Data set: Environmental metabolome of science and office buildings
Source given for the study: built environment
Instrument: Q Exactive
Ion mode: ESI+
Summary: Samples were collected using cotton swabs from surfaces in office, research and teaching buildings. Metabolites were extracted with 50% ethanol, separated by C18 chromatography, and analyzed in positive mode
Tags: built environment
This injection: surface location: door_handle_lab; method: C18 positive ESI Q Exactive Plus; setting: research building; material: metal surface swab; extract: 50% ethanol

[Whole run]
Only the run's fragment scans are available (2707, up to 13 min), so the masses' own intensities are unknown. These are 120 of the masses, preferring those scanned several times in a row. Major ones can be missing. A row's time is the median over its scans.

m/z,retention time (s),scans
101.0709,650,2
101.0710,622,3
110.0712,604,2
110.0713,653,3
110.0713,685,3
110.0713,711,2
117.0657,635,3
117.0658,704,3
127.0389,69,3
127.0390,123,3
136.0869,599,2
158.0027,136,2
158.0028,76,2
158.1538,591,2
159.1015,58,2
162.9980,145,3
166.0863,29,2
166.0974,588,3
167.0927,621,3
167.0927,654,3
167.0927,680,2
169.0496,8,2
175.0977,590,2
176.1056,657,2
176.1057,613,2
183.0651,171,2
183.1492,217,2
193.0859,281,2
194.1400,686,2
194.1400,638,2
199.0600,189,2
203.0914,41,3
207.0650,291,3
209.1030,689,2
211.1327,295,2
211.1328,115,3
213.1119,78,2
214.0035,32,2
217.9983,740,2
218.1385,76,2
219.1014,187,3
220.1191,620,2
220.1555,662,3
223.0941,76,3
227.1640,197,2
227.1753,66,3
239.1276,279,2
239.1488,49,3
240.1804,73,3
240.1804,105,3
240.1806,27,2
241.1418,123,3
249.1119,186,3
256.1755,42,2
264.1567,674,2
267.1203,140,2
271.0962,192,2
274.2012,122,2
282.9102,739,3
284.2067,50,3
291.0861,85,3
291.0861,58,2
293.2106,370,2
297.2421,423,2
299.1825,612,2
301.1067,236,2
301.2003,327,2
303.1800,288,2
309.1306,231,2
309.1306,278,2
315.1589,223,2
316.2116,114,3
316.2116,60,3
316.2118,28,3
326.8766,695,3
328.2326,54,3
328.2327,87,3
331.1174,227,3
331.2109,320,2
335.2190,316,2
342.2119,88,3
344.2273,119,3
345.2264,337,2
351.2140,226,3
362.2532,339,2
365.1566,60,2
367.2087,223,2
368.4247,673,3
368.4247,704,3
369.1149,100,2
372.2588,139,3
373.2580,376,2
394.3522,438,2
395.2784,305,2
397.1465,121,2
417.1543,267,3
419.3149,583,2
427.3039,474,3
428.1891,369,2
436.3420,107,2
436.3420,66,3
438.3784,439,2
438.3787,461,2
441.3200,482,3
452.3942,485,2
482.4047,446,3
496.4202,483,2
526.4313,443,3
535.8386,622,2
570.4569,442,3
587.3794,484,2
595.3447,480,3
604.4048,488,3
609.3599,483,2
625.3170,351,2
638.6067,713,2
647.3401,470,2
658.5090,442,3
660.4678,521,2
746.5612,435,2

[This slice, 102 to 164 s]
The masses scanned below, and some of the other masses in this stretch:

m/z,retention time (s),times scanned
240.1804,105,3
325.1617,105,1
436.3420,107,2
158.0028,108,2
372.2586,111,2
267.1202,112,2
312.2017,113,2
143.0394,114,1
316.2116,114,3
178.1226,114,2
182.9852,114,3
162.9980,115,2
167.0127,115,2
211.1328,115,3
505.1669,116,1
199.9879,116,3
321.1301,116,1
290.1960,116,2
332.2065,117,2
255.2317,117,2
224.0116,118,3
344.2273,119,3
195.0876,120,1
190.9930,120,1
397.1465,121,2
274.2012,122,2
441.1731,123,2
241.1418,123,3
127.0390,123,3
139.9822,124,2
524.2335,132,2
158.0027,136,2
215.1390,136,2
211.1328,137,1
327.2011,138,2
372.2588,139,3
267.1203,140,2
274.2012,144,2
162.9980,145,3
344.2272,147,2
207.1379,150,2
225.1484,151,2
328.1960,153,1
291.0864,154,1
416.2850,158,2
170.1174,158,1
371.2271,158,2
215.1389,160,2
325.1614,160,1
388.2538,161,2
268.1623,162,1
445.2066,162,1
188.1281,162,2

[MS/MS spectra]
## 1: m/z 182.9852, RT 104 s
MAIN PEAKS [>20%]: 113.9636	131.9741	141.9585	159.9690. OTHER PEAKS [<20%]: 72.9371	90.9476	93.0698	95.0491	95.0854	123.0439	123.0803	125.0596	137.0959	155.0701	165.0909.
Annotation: Likely iron adduct ion: FeC5H7N2O2+. A better scan would help confirm this.

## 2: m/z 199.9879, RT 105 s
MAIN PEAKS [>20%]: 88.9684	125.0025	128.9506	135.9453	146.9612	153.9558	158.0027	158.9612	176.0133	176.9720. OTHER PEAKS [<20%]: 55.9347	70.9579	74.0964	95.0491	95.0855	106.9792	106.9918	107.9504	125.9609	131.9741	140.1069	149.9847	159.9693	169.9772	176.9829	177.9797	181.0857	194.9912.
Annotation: Likely iron adduct ion: FeC5H8N2O3+.

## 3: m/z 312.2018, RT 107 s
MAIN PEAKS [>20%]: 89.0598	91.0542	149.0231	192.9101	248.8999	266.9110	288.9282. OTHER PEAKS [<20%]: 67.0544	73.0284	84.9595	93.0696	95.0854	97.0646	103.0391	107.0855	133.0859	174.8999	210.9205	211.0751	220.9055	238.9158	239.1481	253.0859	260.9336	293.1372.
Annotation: Ion formula probably C13H30NO7+. A better scan would help confirm this.

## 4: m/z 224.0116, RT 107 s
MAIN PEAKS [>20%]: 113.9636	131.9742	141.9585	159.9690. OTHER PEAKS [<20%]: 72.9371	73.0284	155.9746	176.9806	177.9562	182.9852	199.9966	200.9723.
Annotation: Reads as inorganic or metal-containing ion.

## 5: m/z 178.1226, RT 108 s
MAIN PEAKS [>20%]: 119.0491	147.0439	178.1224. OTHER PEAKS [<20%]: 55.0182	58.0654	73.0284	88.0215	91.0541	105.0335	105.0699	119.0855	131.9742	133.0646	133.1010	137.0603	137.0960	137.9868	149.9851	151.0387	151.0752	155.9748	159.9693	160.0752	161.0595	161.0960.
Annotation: Precursor loses C3H9N to 119.0491. Peaks explained: 133.0646 C9H9O+, 119.0491 C8H7O+, 105.0699 C8H9+, 91.0541 C7H7+, 58.0654 C3H8N+, 55.0182 C3H3O+. Composition C11H16NO+; not identified further.

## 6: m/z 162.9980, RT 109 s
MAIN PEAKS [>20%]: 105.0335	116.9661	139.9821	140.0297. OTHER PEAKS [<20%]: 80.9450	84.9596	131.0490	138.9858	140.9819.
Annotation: Reads as inorganic or metal-containing ion. A better scan would help confirm this.

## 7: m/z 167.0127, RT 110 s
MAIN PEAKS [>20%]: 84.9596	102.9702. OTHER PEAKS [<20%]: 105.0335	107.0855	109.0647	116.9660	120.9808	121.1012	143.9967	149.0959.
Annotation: Reads as inorganic or metal-containing ion.

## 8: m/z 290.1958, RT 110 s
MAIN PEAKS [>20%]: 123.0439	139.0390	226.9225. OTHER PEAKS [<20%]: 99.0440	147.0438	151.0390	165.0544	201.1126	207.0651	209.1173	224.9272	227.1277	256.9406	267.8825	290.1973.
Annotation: Ion formula probably C14H28NO5+. A better scan would help confirm this.

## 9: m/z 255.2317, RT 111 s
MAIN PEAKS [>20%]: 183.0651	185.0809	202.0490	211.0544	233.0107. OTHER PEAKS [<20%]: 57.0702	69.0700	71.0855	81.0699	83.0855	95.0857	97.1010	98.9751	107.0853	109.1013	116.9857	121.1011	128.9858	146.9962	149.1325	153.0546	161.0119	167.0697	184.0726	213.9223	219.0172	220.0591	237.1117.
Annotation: Composition C16H31O2+; not identified further. A better scan would help confirm this. Some main peaks are unassigned, so the spectrum may be mixed.

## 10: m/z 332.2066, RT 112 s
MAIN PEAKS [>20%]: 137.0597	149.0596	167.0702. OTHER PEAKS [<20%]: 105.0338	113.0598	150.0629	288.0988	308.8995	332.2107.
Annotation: C16H30NO6+; most likely C16H26O6 as [M+NH4]+. No structure assigned. A better scan would help confirm this.

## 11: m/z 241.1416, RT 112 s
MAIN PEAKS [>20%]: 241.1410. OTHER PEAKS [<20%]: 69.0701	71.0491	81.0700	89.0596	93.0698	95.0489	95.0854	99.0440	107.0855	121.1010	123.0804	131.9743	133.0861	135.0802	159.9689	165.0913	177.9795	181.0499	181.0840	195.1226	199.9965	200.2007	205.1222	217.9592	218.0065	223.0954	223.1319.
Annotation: Precursor loses H2O to 223.1319. Low-mass fragments fit 133.0861 C6H13O3+, 107.0855 C8H11+, 99.0440 C5H7O2+, 95.0854 C7H11+, 89.0596 C4H9O2+. Often a marker: 133.0861 (polyethylene glycol unit), 89.0596 (polyethylene glycol unit); isomers are possible. Formula: undetermined. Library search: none.

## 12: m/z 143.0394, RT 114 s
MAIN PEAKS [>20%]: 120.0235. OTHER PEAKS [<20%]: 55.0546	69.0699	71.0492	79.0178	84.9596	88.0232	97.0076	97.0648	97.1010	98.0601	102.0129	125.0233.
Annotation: Low-mass fragments fit 98.0601 C5H8NO+, 97.0648 C6H9O+, 71.0492 C4H7O+. Formula: undetermined. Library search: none.

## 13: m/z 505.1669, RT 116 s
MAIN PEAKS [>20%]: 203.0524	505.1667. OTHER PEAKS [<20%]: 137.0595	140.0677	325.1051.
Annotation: Fragment formulas: 325.1051 C17H18NaO5+, 203.0524 C6H12NaO6+, 137.0595 C8H9O2+. [M+Na]+ of C23H30O11; a weak lead is Hovetrichoside A, COc1cc(C(CO)C(OC2OC(CO)C(O)C(O)C2O)c2ccc(O)c(OC)c2)ccc1O or something close to it. Likely class: Stilbenes.

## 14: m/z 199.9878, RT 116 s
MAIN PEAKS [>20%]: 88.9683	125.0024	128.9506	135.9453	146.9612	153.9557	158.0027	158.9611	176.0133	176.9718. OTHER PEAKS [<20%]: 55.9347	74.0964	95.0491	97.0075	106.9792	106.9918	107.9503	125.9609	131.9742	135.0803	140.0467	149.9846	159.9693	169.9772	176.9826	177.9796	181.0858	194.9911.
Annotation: Likely iron adduct ion: FeC5H8N2O3+.

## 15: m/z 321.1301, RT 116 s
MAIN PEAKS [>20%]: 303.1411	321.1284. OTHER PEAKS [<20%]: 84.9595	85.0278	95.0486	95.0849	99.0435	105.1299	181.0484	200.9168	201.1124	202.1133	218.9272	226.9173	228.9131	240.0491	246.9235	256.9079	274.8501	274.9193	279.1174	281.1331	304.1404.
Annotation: Low-mass fragments fit 99.0435 C5H7O2+, 95.0849 C7H11+, 95.0486 C6H7O+. Formula: undetermined. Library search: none.

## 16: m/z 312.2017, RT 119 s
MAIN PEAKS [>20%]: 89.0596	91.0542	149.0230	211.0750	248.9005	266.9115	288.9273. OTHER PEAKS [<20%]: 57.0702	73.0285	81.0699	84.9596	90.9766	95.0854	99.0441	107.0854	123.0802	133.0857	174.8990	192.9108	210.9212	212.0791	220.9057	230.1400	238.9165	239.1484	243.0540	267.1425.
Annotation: Ion formula probably C13H30NO7+. A better scan would help confirm this.

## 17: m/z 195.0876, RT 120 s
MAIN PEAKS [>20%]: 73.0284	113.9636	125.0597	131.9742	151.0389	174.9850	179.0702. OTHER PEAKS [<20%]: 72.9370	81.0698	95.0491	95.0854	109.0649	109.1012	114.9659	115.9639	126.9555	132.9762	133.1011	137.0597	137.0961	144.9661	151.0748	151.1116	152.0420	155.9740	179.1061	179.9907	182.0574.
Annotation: Low-mass fragments fit 137.0961 C9H13O+, 137.0597 C8H9O2+, 125.0597 C7H9O2+, 73.0284 C3H5O2+. Formula: undetermined. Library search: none.

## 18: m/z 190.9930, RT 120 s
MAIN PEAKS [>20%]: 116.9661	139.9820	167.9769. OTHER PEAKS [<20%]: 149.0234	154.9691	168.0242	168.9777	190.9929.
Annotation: Reads as inorganic or metal-containing ion.

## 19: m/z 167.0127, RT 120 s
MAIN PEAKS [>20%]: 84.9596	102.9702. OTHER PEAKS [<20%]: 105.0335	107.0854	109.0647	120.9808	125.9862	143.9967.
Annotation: Reads as inorganic or metal-containing ion.

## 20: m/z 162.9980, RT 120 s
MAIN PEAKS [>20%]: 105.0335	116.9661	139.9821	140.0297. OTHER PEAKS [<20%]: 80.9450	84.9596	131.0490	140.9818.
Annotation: Reads as inorganic or metal-containing ion. A better scan would help confirm this.

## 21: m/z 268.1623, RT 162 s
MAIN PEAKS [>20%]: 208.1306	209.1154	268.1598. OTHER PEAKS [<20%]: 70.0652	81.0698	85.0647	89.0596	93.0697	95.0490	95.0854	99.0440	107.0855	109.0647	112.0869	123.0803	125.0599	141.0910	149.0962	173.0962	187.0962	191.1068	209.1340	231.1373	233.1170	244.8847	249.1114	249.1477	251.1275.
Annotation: Ion formula probably C15H23O4+. The selected precursor is its M+1 isotope peak.

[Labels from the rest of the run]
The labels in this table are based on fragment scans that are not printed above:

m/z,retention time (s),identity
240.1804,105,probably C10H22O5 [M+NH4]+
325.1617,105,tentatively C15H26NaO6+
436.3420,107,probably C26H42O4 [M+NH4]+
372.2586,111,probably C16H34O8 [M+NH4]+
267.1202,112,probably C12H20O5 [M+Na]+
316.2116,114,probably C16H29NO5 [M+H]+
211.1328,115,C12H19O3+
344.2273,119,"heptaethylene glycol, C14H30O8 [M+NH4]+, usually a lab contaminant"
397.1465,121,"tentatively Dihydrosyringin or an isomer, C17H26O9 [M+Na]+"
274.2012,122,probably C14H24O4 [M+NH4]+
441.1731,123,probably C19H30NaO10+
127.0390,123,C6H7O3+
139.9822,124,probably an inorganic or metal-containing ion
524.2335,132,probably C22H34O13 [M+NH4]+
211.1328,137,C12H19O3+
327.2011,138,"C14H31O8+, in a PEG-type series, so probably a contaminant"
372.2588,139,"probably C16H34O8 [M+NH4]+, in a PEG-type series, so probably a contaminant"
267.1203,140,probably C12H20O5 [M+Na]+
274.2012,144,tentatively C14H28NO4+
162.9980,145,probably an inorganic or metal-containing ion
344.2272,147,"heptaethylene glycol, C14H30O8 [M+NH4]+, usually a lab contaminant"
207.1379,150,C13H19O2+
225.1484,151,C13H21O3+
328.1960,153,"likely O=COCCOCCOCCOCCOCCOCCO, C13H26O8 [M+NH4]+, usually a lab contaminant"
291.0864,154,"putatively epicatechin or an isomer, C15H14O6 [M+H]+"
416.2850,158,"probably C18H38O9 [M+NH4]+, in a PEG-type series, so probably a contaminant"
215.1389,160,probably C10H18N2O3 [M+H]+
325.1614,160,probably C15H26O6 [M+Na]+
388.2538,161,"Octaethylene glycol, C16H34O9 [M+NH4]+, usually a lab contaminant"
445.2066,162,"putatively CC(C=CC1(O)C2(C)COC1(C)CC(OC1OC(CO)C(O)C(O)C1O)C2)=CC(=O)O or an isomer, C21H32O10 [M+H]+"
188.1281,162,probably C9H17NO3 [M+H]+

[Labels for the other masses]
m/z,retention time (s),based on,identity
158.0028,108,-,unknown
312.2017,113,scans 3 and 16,tentatively C13H30NO7+
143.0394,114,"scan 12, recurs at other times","unknown (perhaps background, or a peak's tail)"
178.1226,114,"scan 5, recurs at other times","probably C11H16NO+ (perhaps background, or a peak's tail)"
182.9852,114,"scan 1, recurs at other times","probably an iron adduct ion (perhaps background, or a peak's tail)"
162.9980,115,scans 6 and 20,probably an inorganic or metal-containing ion
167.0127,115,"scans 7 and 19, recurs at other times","probably an inorganic or metal-containing ion (perhaps background, or a peak's tail)"
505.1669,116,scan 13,"tentatively Hovetrichoside A or an isomer, C23H30O11 [M+Na]+"
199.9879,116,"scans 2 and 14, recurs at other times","probably an iron adduct ion (perhaps background, or a peak's tail)"
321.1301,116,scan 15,unknown
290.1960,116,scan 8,tentatively C14H28NO5+
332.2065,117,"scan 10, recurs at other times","probably C16H26O6 [M+NH4]+ (perhaps background, or a peak's tail)"
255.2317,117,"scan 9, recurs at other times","probably C16H31O2+ (the spectrum may be mixed) (perhaps background, or a peak's tail)"
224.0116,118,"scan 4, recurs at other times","probably an inorganic or metal-containing ion (perhaps background, or a peak's tail)"
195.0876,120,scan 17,unknown
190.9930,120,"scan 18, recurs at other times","probably an inorganic or metal-containing ion (perhaps background, or a peak's tail)"
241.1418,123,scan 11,unknown
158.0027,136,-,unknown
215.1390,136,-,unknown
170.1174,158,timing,probably [M+H-H2O]+ of the molecule that gives 188.1281 (C9H17NO3)
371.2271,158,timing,"probably [M+H]+ of the molecule that gives 388.2538 (Octaethylene glycol), usually a lab contaminant"
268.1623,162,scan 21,perhaps an isotope peak of C15H23O4+

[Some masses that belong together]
- At 161 s, 2 masses probably come from one molecule, Octaethylene glycol (C16H34O9), usually a lab contaminant: 388.2538 [M+NH4]+ and 371.2271 [M+H]+.
- At 162 s, 2 masses probably come from one molecule, C9H17NO3: 188.1281 [M+H]+ and 170.1174 [M+H-H2O]+.